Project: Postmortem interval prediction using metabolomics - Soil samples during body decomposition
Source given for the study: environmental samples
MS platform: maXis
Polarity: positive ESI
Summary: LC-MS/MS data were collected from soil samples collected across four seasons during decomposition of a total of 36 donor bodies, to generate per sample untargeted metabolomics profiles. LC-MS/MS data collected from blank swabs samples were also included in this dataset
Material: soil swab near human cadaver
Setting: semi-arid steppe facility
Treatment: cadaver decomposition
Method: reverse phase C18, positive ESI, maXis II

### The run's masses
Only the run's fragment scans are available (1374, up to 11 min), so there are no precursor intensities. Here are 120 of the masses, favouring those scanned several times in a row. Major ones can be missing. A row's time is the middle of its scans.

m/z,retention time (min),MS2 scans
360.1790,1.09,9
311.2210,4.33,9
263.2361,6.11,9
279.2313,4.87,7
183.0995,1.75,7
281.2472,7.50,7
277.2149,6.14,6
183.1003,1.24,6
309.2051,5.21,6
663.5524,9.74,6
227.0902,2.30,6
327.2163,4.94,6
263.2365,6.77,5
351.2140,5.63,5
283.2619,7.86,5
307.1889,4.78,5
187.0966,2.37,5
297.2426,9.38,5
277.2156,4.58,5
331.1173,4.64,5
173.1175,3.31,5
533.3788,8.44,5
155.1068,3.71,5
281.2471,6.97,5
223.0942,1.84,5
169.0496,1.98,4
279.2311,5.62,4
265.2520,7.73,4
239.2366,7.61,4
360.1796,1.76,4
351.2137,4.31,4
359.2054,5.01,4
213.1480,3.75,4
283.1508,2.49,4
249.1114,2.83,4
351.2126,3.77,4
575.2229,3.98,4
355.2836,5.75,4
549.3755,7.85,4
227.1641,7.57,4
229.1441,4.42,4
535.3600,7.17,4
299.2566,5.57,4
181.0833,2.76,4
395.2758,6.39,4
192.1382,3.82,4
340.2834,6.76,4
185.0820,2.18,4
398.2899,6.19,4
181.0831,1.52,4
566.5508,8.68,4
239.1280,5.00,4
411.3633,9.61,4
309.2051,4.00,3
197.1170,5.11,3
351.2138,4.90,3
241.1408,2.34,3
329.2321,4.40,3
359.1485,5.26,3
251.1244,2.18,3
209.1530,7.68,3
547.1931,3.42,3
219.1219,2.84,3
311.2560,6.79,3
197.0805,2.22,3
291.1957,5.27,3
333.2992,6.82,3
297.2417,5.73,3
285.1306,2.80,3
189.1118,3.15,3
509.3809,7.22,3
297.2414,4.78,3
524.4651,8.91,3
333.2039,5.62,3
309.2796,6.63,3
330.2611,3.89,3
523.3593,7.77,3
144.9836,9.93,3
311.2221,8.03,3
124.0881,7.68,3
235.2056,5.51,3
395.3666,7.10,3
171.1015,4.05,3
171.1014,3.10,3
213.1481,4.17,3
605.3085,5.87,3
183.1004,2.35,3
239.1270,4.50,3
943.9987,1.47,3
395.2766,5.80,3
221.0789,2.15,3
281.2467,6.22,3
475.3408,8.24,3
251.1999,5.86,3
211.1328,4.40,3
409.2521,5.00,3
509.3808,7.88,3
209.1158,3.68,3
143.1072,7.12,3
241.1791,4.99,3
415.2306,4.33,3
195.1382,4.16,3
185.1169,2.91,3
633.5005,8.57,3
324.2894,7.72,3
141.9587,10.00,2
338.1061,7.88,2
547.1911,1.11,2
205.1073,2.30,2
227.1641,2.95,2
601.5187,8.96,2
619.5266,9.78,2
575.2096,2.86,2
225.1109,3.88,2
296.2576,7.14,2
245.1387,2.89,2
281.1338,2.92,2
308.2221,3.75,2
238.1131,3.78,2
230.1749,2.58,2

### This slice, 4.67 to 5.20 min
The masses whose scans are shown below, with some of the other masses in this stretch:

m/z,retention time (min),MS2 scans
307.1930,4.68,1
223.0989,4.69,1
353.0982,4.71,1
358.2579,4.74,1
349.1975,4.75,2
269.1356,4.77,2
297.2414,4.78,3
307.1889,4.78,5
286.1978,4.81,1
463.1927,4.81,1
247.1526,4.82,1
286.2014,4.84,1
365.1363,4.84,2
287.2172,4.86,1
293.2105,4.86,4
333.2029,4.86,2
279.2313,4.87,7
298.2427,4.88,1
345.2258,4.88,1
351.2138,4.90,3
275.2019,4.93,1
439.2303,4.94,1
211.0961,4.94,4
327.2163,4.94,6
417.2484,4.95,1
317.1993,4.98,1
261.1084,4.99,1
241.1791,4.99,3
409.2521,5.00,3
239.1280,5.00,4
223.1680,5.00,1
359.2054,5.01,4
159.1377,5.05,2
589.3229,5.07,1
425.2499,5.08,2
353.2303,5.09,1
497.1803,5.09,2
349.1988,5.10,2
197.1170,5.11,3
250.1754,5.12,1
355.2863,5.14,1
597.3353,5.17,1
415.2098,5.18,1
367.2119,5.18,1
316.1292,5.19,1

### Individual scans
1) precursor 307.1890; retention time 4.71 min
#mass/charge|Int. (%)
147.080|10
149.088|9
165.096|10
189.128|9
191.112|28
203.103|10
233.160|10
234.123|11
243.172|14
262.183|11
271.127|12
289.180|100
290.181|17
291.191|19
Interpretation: Neutral losses: H2O to 289.180, CH2O2 + H2O to 243.172. Tentative formulas, best first: C18H27O4+ 0.91. The first would be C18H26O4 as [M+H]+. Assuming C18H27O4+: fragment formulas: 289.180 C18H25O3+, 243.172 C17H23O+, 189.128 C13H17O+, 147.080 C10H11O+.

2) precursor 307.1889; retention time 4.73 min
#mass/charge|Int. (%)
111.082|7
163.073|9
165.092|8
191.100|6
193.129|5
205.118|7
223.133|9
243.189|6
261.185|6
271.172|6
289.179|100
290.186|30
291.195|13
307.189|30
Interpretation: Ion C18H27O4+, likely [M+H]+ of C18H26O4; structure open. (p = 0.71).
Assigned peaks: 165.092 = C10H13O2+ | 223.133 = C13H19O3+ (C5H8O lost) | 261.185 = C17H25O2+ (CH2O2 lost) | 271.172 = C18H23O2+ (2 H2O lost) | 289.179 = C18H25O3+ (H2O lost) | 307.189 = precursor

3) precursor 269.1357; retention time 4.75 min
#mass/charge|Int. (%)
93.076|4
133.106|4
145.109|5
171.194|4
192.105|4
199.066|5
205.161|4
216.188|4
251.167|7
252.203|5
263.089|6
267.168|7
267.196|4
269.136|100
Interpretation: Composition C12H22NaO5+; not identified further. Another ion of the same compound would help confirm this.

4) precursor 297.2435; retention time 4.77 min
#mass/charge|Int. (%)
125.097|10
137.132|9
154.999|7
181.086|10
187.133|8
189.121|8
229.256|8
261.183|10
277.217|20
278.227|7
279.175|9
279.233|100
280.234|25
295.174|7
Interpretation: Best ion formula, uncertain: C18H33O3+. (p = 0.59).
Assigned peaks: 125.097 = C8H13O+ | 137.132 = C10H17+ | 187.133 = C10H19O3+ | 279.233 = C18H31O2+ (H2O lost)

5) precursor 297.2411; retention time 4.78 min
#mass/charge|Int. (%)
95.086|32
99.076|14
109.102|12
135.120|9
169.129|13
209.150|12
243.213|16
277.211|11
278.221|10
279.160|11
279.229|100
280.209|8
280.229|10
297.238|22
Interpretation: Composition C18H33O3+; not identified further. (p = 0.98). Class: Fatty Acyls.
Assigned peaks: 95.086 = C7H11+ | 109.102 = C8H13+ | 243.213 = C18H27+ (3 H2O lost) | 279.229 = C18H31O2+ (H2O lost)

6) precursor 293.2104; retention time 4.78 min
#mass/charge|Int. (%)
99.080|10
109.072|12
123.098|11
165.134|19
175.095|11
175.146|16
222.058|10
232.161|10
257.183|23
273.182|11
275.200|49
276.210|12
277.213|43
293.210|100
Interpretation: Best ion formula, uncertain: C18H29O3+.

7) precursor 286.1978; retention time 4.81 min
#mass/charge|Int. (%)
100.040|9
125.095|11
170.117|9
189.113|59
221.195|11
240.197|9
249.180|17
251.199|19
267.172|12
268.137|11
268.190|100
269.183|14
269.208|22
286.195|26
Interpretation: Best ion formula, uncertain: C15H28NO4+. This scan alone may not settle the call. (p = 0.79).
Assigned peaks: 100.040 = C4H6NO2+ | 125.095 = C8H13O+ | 170.117 = C9H16NO2+ | 189.113 = C9H17O4+ (C6H11N lost) | 240.197 = C14H26NO2+ (CH2O2 lost) | 268.190 = C15H26NO3+ (H2O lost)

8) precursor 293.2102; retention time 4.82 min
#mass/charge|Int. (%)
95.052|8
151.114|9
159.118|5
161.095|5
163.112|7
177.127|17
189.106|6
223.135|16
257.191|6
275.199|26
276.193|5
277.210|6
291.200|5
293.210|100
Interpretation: Composition C18H29O3+; not identified further. (p = 0.99).
Assigned peaks: 159.118 = C12H15+ | 161.095 = C11H13O+ | 163.112 = C11H15O+ | 177.127 = C12H17O+ | 223.135 = C13H19O3+ (C5H10 lost) | 257.191 = C18H25O+ (2 H2O lost) | 275.199 = C18H27O2+ (H2O lost) | 293.210 = precursor

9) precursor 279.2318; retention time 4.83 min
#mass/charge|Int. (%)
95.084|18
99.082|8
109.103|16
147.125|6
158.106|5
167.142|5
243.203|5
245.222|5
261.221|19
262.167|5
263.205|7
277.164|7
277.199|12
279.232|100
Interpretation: Best ion formula, uncertain: C18H31O2+.

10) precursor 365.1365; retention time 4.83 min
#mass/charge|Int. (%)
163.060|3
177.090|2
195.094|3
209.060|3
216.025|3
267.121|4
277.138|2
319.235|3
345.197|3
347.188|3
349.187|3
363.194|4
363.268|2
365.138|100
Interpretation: Best ion formula, uncertain: C20H22NaO5+. Another ion of the same compound would help confirm this.

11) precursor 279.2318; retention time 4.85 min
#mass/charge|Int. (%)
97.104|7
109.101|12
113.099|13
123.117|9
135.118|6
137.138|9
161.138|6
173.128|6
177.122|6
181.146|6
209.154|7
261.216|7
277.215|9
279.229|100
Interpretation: Best ion formula, uncertain: C18H31O2+.

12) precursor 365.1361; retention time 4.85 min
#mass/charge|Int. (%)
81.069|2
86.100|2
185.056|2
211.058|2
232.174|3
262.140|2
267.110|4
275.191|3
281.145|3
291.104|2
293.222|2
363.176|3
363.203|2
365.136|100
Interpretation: Best ion formula, uncertain: C20H22NaO5+. Another ion of the same compound would help confirm this.

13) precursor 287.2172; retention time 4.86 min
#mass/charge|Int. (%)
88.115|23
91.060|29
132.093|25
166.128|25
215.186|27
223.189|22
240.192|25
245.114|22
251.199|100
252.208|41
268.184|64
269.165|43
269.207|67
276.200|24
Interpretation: Neutral losses: H2O to 269.207, 2 H2O to 251.199.

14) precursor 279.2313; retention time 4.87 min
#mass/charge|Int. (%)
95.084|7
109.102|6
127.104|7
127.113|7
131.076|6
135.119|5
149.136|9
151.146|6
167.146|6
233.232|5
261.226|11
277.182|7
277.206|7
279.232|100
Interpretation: Best ion formula, uncertain: C18H31O2+.

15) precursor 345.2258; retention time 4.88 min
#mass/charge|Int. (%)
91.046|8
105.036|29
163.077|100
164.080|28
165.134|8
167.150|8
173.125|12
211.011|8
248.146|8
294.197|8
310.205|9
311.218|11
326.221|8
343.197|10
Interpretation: Not annotated.

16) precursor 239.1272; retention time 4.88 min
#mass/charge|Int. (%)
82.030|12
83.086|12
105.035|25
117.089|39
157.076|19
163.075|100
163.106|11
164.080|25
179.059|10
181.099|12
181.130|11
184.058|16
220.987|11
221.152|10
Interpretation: Best ion formula, uncertain: C13H19O4+. (p = 0.63).
Assigned peaks: 83.086 = C6H11+ | 105.035 = C7H5O+ | 117.089 = C6H13O2+ | 163.075 = C10H11O2+ (C3H8O2 lost)
Possible structures for C13H18O4 [M+H]+ (probability): 1-(2-hydroxypropoxy)propan-2-yl benzoate, CC(O)COCC(C)OC(=O)c1ccccc1: 0.46 | not listed: 0.54

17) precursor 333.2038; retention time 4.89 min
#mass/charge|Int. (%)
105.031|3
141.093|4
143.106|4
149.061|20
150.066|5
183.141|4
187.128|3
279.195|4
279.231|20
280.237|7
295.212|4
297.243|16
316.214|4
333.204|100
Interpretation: Best ion formula, uncertain: C20H29O4+. This scan alone may not settle the call.

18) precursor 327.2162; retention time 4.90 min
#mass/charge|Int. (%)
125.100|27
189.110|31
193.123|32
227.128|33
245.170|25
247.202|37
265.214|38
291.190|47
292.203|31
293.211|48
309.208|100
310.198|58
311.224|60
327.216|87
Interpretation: Best ion formula, uncertain: C18H31O5+.

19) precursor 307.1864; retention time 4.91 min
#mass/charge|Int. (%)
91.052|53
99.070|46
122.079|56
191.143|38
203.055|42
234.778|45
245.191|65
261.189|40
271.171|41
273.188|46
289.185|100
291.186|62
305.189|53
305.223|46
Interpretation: Best ion formula, uncertain: C18H27O4+. This scan alone may not settle the call. Some main peaks are unassigned, so the spectrum may be mixed.

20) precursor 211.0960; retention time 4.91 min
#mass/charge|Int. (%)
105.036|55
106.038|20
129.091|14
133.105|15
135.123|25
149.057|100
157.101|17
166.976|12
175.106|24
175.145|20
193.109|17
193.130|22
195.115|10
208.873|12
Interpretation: Composition C11H15O4+; not identified further. This scan alone may not settle the call. Some main peaks are unassigned, so the spectrum may be mixed.

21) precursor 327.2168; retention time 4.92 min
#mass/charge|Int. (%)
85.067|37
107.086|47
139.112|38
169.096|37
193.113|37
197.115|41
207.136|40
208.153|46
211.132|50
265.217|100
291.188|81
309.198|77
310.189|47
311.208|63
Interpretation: Composition C18H31O5+; not identified further. This scan alone may not settle the call. Some main peaks are unassigned, so the spectrum may be mixed.

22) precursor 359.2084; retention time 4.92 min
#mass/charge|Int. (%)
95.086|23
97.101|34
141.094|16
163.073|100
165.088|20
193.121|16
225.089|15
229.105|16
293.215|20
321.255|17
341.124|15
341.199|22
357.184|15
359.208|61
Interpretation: Neutral losses: H2O to 341.199. Low-mass fragments fit 97.101 C7H13+, 95.086 C7H11+.

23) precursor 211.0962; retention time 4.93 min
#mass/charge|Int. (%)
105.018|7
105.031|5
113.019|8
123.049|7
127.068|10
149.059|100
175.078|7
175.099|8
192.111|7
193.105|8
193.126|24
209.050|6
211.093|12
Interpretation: [M+H]+ of C11H14O4, probably 2-(2-Hydroxyethoxy)ethyl benzoate, O=C(OCCOCCO)c1ccccc1. (p = 0.76). Class: Benzene and substituted derivatives. This scan alone may not settle the call.
Assigned peaks: 105.018 = C3H5O4+ | 149.059 = C9H9O2+ (piece *CCOC(=O)c1ccccc1)
Possible structures for C11H14O4 [M+H]+ (probability): 2-(2-Hydroxyethoxy)ethyl benzoate, O=C(OCCOCCO)c1ccccc1: 0.76 | not listed: 0.24

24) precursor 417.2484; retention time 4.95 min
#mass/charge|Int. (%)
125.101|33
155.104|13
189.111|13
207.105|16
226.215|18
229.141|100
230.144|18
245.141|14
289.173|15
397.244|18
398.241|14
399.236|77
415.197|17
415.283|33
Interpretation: Best ion formula, uncertain: C21H37O8+.

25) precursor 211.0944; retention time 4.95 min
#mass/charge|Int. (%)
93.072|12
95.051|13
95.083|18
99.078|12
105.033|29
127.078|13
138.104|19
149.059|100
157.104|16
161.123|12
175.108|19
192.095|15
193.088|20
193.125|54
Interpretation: Composition C11H15O4+; not identified further. This scan alone may not settle the call.

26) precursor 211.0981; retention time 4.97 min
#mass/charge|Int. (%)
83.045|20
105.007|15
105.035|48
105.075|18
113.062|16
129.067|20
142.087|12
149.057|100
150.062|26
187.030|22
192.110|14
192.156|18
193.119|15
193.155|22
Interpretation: Composition C11H15O4+; not identified further. This scan alone may not settle the call. Some main peaks are unassigned, so the spectrum may be mixed.

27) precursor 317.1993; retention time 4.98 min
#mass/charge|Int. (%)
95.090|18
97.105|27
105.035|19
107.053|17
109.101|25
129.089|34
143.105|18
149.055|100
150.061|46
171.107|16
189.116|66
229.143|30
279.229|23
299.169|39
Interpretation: No confident match or formula.

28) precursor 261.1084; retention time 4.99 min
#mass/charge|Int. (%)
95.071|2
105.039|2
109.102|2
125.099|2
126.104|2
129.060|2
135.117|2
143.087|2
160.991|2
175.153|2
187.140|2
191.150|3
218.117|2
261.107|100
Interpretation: Best ion formula, uncertain: C13H18NaO4+. Another ion of the same compound would help confirm this.

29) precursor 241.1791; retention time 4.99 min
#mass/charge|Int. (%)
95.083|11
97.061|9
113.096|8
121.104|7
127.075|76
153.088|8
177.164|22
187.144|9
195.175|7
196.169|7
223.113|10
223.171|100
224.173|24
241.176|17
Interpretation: Composition C14H25O3+; not identified further. (p = 0.92).
Assigned peaks: 113.096 = C7H13O+ | 127.075 = C7H11O2+ | 177.164 = C13H21+ (CH2O2 + H2O lost) | 195.175 = C13H23O+ (CH2O2 lost) | 223.171 = C14H23O2+ (H2O lost)

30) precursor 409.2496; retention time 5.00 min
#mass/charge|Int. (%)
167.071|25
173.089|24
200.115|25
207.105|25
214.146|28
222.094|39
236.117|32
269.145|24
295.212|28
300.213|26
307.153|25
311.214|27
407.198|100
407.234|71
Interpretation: Unassigned.

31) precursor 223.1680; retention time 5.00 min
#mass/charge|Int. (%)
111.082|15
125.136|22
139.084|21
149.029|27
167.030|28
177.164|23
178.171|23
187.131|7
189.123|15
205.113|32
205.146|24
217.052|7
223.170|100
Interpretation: Best ion formula, uncertain: C14H23O2+. Another ion of the same compound would help confirm this.

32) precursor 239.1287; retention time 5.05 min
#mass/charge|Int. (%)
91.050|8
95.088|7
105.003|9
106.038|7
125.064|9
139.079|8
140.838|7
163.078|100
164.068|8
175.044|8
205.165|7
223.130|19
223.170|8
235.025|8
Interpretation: Composition C13H19O4+; not identified further. This scan alone may not settle the call. Some main peaks are unassigned, so the spectrum may be mixed.

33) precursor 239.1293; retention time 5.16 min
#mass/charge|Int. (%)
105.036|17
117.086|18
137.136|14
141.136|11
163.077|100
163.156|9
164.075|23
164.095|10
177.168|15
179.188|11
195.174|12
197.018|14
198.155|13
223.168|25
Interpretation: Composition C13H19O4+; not identified further. This scan alone may not settle the call. Some main peaks are unassigned, so the spectrum may be mixed.

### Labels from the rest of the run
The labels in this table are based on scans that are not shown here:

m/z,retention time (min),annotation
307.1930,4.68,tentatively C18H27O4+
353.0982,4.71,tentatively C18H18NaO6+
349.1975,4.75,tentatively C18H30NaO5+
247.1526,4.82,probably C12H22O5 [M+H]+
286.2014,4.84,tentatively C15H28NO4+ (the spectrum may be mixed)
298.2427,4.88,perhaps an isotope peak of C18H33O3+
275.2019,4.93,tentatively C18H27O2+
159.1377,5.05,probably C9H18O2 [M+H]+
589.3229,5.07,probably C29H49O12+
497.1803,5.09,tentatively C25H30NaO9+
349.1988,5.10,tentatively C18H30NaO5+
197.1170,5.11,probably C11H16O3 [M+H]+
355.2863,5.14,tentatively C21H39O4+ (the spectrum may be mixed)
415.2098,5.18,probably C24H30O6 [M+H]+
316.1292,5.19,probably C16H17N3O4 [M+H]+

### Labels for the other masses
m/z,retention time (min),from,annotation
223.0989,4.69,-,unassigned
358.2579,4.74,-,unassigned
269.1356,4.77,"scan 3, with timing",probably [M+Na]+ of the molecule that gives 247.1526 (C12H22O5)
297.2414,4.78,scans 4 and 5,tentatively C18H33O3+
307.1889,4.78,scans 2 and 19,probably C18H26O4 [M+H]+
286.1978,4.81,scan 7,tentatively C15H28NO4+
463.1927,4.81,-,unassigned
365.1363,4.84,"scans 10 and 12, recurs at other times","tentatively C20H22NaO5+ (perhaps background, or a peak's tail)"
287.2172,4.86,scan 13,unassigned
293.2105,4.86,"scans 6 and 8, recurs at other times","tentatively C18H29O3+ (perhaps background, or a peak's tail)"
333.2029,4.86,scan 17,tentatively C20H29O4+
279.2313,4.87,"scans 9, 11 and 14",tentatively C18H31O2+
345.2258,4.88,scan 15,unassigned
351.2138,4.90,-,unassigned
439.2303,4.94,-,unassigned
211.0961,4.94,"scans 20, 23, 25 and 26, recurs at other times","likely 2-(2-Hydroxyethoxy)ethyl benzoate, C11H14O4 [M+H]+, usually a lab contaminant (perhaps background, or a peak's tail)"
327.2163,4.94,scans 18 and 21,tentatively C18H31O5+
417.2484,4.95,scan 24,tentatively C21H37O8+
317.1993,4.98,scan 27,unassigned
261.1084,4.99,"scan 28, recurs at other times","tentatively C13H18NaO4+ (perhaps background, or a peak's tail)"
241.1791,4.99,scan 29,C14H25O3+
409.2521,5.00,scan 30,unassigned
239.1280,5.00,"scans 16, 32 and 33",tentatively C13H19O4+
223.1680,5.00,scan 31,tentatively C14H23O2+
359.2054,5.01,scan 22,unassigned
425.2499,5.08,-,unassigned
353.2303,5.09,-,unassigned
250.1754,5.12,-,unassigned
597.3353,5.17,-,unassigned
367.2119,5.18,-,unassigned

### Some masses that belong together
- At 4.82 min, 2 masses probably come from one molecule, C12H22O5: 247.1526 [M+H]+ and 269.1356 [M+Na]+.